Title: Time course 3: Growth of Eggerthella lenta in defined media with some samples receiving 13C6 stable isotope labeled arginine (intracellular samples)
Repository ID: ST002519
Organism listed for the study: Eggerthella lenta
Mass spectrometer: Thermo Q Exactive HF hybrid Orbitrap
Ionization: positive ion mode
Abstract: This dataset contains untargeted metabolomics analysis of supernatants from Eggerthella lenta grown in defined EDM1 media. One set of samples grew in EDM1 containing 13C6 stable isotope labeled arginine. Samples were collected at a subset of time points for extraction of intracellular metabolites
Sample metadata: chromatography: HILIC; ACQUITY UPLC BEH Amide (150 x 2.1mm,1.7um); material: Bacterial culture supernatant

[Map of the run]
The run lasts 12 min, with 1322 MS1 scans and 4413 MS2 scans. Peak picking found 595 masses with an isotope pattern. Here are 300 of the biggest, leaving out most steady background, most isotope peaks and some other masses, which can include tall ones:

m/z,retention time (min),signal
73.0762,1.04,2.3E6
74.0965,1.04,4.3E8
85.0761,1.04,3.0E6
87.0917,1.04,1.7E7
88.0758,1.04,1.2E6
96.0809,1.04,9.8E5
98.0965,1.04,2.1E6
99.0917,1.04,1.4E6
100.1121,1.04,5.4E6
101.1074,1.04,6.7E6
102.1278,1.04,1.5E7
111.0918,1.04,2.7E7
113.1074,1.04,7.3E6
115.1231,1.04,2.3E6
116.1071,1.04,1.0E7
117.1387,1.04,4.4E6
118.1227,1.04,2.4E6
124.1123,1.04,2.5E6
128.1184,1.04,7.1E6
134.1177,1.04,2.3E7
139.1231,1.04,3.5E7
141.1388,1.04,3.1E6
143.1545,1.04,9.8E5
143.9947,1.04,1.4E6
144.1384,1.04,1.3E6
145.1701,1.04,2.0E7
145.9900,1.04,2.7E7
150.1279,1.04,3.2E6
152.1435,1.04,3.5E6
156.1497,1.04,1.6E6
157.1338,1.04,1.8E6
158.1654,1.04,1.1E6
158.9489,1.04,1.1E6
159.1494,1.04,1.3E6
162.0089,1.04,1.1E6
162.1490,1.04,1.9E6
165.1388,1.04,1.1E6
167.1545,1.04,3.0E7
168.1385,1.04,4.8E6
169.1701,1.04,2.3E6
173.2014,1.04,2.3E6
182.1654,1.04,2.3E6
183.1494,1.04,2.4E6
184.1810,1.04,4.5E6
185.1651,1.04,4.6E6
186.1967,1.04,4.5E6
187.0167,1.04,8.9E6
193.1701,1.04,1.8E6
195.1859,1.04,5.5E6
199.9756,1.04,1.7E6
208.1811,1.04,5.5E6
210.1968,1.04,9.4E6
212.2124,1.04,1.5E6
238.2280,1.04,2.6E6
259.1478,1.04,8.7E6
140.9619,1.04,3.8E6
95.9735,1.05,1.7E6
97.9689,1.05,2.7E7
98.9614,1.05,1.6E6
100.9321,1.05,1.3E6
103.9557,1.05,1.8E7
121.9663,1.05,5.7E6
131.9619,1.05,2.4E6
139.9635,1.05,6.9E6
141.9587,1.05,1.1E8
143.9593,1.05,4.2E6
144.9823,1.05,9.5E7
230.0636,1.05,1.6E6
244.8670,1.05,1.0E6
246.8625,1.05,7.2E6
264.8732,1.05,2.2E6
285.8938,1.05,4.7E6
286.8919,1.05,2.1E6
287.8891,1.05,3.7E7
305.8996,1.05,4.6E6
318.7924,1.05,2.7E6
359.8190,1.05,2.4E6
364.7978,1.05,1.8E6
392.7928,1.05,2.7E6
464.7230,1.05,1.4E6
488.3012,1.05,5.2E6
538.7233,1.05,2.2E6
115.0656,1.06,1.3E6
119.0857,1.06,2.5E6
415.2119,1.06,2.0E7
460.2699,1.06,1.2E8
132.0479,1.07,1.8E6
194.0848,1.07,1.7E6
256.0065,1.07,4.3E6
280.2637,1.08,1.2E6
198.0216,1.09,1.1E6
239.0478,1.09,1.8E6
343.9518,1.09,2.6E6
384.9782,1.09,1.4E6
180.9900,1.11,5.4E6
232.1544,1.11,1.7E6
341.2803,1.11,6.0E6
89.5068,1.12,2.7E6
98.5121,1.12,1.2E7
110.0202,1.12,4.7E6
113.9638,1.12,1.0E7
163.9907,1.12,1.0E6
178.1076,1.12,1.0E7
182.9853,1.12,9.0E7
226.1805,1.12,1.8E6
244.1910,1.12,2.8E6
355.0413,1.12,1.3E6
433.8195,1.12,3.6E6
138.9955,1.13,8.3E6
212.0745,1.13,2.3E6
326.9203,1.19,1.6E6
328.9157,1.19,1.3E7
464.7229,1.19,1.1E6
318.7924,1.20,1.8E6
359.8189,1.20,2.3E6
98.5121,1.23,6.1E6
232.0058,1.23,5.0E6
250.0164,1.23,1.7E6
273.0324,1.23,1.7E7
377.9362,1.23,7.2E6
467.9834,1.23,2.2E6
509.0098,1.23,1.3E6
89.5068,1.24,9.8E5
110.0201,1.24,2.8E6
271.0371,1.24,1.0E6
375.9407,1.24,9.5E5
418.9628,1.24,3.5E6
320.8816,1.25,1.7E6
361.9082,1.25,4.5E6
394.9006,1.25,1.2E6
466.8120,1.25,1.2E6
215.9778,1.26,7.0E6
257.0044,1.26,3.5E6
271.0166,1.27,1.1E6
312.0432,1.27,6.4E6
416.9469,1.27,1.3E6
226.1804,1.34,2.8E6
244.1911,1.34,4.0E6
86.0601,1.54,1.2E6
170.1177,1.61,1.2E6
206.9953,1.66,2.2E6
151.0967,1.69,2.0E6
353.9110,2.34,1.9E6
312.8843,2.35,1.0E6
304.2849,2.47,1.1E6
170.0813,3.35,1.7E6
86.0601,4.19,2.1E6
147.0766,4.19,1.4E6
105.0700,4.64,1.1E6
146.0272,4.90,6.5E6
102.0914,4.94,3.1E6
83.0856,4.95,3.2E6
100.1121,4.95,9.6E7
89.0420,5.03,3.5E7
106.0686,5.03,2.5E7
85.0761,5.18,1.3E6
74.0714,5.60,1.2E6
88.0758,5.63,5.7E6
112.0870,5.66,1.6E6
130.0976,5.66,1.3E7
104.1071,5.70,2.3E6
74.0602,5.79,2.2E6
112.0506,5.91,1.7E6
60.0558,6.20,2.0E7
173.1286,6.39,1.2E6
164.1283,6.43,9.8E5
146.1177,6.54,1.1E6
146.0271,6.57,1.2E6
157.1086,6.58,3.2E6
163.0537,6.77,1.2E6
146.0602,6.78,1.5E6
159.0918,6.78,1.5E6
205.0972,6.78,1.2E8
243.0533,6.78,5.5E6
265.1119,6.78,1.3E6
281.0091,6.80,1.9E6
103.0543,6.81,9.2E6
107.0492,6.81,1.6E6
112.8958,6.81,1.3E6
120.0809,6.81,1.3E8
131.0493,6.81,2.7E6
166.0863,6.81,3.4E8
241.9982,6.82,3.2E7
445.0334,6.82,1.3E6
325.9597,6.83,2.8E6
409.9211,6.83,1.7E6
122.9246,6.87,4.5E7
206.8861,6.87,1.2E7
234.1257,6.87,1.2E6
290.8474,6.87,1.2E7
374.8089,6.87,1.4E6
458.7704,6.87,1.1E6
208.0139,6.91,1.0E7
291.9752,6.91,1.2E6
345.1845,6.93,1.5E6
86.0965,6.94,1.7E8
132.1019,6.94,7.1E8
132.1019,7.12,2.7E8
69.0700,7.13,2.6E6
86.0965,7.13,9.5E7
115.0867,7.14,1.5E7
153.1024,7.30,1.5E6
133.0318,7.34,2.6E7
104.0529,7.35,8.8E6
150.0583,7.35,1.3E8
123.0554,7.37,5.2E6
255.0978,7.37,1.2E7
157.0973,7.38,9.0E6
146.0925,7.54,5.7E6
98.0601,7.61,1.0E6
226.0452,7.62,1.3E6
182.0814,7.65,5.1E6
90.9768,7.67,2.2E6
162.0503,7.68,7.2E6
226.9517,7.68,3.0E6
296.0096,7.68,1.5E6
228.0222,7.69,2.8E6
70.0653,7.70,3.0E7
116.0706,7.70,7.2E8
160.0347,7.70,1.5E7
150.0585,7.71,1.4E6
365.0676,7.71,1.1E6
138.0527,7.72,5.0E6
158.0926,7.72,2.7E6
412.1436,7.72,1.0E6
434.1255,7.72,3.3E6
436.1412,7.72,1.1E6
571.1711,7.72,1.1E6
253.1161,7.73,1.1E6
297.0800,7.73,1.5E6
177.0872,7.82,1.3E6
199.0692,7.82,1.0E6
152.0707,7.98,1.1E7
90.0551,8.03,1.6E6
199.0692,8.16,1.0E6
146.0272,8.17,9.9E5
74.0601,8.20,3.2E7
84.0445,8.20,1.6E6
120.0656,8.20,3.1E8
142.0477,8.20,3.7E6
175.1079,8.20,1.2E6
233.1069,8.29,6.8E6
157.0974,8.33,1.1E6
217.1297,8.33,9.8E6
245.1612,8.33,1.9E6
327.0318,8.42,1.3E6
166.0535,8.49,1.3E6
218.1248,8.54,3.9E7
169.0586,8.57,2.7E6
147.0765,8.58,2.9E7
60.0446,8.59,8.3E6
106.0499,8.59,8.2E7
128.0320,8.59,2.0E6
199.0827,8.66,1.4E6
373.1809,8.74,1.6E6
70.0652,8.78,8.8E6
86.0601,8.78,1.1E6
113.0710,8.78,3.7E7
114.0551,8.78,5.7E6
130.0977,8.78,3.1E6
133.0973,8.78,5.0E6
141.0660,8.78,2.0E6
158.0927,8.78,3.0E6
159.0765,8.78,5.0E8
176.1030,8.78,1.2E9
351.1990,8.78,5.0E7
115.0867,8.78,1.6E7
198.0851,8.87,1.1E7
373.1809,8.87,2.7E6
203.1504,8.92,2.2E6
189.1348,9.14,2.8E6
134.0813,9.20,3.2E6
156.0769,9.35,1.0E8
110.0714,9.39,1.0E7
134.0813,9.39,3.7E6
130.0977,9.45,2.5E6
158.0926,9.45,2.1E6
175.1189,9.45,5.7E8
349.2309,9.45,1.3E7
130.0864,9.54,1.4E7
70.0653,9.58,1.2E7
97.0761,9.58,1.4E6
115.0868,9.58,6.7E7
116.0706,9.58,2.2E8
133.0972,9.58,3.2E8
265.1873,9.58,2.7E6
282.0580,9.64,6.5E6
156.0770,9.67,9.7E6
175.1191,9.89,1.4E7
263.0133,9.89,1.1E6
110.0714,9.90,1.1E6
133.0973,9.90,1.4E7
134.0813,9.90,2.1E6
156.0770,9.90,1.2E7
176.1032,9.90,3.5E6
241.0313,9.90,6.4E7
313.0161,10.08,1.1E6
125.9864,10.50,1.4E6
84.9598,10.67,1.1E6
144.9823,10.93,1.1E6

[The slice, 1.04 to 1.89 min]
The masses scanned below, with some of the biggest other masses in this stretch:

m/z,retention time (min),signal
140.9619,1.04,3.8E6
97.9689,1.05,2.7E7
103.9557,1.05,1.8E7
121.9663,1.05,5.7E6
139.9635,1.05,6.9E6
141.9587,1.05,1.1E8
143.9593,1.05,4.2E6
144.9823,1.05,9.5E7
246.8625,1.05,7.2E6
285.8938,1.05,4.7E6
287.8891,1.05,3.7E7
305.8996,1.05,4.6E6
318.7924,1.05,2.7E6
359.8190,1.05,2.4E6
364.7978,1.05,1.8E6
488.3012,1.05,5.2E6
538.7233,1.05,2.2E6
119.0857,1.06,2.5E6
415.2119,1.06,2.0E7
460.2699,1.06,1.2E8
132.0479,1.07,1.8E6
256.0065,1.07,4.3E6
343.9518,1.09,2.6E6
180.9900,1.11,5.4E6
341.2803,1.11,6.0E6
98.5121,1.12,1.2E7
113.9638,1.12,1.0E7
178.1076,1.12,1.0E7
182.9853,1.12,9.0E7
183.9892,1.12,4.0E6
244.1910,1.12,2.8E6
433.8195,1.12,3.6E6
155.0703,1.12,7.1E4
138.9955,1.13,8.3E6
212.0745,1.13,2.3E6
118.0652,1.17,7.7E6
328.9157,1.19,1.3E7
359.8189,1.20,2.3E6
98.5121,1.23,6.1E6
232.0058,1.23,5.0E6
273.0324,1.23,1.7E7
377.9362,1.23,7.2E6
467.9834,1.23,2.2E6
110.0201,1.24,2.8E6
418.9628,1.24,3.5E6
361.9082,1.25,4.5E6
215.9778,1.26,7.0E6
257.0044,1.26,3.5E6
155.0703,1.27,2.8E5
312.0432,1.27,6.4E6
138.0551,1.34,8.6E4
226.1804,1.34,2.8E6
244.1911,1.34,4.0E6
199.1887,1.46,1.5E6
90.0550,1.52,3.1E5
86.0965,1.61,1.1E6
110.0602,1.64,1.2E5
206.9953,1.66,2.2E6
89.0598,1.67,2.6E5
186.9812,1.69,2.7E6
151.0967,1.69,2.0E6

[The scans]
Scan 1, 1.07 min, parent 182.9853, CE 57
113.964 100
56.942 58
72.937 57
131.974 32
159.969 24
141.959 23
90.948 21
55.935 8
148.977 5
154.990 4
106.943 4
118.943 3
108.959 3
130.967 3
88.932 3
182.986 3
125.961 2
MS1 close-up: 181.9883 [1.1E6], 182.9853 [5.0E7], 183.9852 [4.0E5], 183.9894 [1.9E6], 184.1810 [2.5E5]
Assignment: Likely inorganic or metal-containing ion.

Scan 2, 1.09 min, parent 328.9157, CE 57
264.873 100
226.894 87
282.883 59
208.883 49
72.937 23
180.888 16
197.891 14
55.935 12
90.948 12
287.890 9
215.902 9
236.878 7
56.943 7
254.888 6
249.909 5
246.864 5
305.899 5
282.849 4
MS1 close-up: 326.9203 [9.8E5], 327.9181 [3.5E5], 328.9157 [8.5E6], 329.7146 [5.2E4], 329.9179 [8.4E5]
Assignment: Likely inorganic or metal-containing ion.

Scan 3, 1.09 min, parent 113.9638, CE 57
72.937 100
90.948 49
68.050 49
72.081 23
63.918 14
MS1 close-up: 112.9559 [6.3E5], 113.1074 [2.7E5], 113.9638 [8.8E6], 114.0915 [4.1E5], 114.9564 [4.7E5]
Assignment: Likely inorganic or metal-containing ion.

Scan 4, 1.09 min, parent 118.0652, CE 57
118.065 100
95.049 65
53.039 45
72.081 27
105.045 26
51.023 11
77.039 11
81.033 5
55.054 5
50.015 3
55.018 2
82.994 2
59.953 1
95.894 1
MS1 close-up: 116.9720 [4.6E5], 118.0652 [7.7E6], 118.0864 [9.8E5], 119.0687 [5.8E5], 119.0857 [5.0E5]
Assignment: The ion is C8H8N+.

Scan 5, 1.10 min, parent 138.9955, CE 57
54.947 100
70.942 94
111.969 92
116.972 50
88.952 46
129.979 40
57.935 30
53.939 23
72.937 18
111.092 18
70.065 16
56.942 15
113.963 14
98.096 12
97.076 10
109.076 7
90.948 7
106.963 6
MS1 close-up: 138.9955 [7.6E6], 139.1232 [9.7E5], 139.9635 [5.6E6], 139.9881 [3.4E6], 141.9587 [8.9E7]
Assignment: Likely inorganic or metal-containing ion.

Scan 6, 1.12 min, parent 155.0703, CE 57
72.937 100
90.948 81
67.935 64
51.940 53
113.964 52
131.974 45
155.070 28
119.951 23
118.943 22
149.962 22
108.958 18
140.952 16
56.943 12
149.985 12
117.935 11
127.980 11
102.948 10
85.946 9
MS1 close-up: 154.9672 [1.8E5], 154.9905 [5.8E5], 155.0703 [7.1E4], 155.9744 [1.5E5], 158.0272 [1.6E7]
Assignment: Tentative composition C8H11O3+. This spectrum alone may not be enough to confirm it. Some main peaks are unassigned, so the spectrum may be mixed. The spectrum may be mixed.

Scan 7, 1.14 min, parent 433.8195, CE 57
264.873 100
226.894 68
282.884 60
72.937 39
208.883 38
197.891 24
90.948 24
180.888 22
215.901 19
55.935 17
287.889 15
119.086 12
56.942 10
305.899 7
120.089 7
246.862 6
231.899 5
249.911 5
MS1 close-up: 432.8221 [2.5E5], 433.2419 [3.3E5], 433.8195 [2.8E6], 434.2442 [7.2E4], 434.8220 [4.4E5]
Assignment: Likely inorganic or metal-containing ion.

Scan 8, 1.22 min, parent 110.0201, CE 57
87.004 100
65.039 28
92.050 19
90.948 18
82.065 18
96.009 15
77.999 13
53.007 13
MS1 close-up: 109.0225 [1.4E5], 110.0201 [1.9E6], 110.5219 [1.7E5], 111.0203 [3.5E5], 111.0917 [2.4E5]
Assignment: Fragments with one fitting formula: 65.039 C5H5+.

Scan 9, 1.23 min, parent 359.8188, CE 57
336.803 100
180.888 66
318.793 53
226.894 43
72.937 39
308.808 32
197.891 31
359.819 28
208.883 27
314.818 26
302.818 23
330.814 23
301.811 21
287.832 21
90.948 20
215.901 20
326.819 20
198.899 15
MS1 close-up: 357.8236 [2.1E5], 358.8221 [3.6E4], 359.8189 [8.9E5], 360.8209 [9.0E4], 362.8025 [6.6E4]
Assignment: Likely inorganic or metal-containing ion.

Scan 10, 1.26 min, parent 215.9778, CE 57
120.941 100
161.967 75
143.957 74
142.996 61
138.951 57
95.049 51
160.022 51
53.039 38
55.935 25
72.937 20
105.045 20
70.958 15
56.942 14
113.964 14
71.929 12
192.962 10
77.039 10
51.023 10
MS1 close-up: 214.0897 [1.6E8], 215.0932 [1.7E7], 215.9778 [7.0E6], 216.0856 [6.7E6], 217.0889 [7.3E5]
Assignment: Reads as iron adduct ion (FeC6H10NO2S+). The spectrum may be mixed.

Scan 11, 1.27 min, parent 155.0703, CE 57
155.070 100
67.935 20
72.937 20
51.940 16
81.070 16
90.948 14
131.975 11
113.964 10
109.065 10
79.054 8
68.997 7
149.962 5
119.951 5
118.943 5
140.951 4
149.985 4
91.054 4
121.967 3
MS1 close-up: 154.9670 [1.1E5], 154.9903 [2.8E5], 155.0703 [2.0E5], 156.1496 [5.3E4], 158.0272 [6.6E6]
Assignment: Tentative composition C8H11O3+. This spectrum alone may not be enough to confirm it. The spectrum may be mixed.

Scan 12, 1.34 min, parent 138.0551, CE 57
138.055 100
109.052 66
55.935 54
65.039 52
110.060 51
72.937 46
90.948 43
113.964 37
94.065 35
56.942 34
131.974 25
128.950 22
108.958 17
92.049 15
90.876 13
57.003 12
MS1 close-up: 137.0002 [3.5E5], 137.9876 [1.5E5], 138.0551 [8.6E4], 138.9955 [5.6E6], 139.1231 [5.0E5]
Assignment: The ion is C7H8NO2+. The spectrum may be mixed.

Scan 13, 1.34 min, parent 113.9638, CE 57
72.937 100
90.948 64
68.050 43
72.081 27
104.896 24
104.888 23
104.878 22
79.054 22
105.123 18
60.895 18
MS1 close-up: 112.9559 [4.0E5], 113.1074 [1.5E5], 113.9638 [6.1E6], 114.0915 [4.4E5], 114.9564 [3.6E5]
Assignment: Likely inorganic or metal-containing ion.

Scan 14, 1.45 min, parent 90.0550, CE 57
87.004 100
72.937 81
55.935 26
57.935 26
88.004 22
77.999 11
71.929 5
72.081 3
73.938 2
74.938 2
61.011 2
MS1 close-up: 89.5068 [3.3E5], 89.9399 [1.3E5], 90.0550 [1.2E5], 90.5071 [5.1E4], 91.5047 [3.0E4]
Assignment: The ion is C3H8NO2+. Some main peaks are unassigned, so the spectrum may be mixed. The spectrum may be mixed.

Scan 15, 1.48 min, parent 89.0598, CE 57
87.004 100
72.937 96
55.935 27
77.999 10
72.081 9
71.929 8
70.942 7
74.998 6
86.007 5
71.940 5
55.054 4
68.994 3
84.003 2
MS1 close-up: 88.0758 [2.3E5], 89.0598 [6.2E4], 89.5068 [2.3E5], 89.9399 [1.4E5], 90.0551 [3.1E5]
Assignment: C4H9O2+; most likely C4H8O2 as [M+H]+. No structure assigned. Some main peaks are unassigned, so the spectrum may be mixed. The spectrum may be mixed.

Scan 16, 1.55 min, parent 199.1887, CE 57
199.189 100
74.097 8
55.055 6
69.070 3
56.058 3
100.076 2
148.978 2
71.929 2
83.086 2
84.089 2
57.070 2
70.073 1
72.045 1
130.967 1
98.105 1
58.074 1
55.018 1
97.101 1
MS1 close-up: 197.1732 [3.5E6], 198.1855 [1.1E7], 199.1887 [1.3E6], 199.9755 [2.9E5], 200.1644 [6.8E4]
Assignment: Fragments with one fitting formula: 74.097 C4H12N+.

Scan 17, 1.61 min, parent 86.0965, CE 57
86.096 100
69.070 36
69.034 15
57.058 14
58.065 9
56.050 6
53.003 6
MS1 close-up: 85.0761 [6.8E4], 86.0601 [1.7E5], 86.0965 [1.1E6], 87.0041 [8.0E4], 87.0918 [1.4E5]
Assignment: C5H12N+; most likely C5H11N as [M+H]+. No structure assigned.
Ranked candidates for C5H11N [M+H]+: pentan-2-imine, CCCC(C)=N, p=0.07; Piperidine, C1CCNCC1, p=0.07; other, p=0.86
Assigned peaks: 56.050 = C3H6N+ (loss of C2H6); 58.065 = C3H8N+ (loss of C2H4); 69.070 = C5H9+ (loss of NH3); 86.096 = C5H12N+ precursor

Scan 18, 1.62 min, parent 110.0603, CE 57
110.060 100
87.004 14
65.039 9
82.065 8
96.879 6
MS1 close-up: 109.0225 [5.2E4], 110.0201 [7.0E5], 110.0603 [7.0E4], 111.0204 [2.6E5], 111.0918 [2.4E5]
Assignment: C6H8NO+; most likely C6H7NO as [M+H]+. No structure assigned. The spectrum may be mixed.

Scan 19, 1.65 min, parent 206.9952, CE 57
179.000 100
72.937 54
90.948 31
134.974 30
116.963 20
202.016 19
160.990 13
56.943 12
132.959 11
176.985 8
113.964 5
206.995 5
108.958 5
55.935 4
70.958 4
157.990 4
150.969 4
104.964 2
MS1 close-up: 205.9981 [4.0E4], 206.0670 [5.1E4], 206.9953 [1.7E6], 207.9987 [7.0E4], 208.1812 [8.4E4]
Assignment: Likely inorganic or metal-containing ion.

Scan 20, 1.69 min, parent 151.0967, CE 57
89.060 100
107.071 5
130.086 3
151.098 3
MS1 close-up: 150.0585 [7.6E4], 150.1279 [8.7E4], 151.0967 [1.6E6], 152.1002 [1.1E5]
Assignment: [M+H]+ of C6H14O4, probably Triethylene glycol, OCCOCCOCCO. Class: Organooxygen compounds.
Ranked candidates for C6H14O4 [M+H]+: Triethylene glycol, OCCOCCOCCO, p=0.78; other, p=0.22
Assigned peaks: 89.060 = C4H9O2+ (piece *CCOCCO); 107.071 = C4H11O3+ (loss of C2H4O); 151.098 = C6H15O4+ precursor

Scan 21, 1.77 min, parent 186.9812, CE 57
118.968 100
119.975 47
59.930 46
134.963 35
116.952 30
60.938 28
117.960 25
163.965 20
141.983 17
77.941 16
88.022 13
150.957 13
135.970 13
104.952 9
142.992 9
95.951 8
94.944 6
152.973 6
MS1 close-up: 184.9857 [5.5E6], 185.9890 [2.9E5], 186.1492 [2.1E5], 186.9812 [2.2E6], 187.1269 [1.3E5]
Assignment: Likely inorganic or metal-containing ion.

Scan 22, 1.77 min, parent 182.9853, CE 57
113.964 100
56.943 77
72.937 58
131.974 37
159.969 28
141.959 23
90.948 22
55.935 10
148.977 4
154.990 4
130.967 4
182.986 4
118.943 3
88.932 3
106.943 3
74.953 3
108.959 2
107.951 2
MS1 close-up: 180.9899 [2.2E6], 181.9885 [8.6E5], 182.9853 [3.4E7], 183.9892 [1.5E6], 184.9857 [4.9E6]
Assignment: Likely inorganic or metal-containing ion.

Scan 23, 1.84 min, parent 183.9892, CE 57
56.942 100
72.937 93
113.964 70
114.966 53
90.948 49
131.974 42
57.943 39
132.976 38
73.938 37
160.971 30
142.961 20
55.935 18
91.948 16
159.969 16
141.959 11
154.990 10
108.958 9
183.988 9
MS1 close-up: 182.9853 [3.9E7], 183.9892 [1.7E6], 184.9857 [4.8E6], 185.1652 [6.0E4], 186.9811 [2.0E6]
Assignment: Likely inorganic or metal-containing ion.

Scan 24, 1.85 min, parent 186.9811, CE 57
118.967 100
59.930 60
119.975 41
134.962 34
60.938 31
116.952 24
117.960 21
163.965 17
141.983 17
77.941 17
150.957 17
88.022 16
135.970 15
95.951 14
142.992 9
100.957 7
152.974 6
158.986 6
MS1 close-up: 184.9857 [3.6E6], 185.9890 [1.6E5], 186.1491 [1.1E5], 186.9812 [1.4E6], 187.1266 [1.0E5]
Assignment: Likely inorganic or metal-containing ion.

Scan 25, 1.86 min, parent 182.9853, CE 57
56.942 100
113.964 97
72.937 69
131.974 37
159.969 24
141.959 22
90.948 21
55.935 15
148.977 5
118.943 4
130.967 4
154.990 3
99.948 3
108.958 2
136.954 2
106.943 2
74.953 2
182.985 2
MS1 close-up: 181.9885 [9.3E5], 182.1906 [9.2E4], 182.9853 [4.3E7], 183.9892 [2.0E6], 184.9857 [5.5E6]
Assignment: Likely inorganic or metal-containing ion.

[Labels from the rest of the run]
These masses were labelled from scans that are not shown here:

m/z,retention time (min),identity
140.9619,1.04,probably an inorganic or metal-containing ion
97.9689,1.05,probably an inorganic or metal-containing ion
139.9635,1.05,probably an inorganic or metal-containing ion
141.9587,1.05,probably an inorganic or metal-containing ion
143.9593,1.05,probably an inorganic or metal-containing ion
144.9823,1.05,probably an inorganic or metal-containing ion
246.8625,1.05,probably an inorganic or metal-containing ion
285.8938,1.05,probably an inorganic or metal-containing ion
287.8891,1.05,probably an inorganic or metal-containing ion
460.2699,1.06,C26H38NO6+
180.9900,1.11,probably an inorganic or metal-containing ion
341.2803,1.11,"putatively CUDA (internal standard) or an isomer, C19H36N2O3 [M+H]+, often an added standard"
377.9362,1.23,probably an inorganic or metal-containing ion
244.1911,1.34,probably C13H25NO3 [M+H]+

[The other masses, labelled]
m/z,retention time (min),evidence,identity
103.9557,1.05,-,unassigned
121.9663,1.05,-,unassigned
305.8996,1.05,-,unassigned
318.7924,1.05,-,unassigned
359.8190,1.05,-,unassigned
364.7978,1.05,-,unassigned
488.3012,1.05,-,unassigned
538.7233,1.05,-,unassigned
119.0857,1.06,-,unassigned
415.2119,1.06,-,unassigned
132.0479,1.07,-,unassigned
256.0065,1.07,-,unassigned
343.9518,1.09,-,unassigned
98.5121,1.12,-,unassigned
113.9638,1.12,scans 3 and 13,probably an inorganic or metal-containing ion
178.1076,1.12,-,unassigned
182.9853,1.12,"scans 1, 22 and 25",probably an inorganic or metal-containing ion
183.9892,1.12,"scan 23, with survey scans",probably an isotope peak of 182.9853
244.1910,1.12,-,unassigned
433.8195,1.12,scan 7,probably an inorganic or metal-containing ion
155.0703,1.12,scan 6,tentatively C8H11O3+ (the spectrum may be mixed)
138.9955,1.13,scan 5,probably an inorganic or metal-containing ion
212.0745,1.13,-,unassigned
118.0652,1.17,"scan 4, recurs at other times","probably C8H8N+ (perhaps background, or a peak's tail)"
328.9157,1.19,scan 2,probably an inorganic or metal-containing ion
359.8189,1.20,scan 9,probably an inorganic or metal-containing ion
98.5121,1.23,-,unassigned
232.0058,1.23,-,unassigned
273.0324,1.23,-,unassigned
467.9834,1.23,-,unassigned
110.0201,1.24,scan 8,unassigned
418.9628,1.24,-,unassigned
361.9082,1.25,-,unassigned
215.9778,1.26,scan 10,probably an iron adduct ion
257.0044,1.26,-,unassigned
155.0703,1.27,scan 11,tentatively C8H11O3+ (the spectrum may be mixed)
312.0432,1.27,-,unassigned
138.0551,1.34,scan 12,probably C7H8NO2+ (the spectrum may be mixed)
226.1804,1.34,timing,probably [M+H-H2O]+ of the molecule that gives 244.1911 (C13H25NO3)
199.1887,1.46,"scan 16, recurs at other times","unassigned (perhaps background, or a peak's tail)"
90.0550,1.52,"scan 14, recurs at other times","probably C3H8NO2+ (the spectrum may be mixed) (perhaps background, or a peak's tail)"
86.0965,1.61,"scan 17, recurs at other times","probably C5H11N [M+H]+ (perhaps background, or a peak's tail)"
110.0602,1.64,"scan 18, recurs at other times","probably C6H7NO [M+H]+ (the spectrum may be mixed) (perhaps background, or a peak's tail)"
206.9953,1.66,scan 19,probably an inorganic or metal-containing ion
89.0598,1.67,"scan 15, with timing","C4H9O2+, probably an in-source fragment of the molecule that gives 151.0967 (likely Triethylene glycol), usually a lab contaminant"
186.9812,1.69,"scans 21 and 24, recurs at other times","probably an inorganic or metal-containing ion (perhaps background, or a peak's tail)"
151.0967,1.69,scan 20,"likely Triethylene glycol, C6H14O4 [M+H]+, usually a lab contaminant"

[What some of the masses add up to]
- At 1.34 min, 2 masses probably come from one molecule, C13H25NO3: 244.1911 [M+H]+ and 226.1804 [M+H-H2O]+.
- At 1.69 min, 2 masses probably come from one molecule, likely Triethylene glycol (C6H14O4), usually a lab contaminant: 151.0967 [M+H]+ and 89.0598 fragment.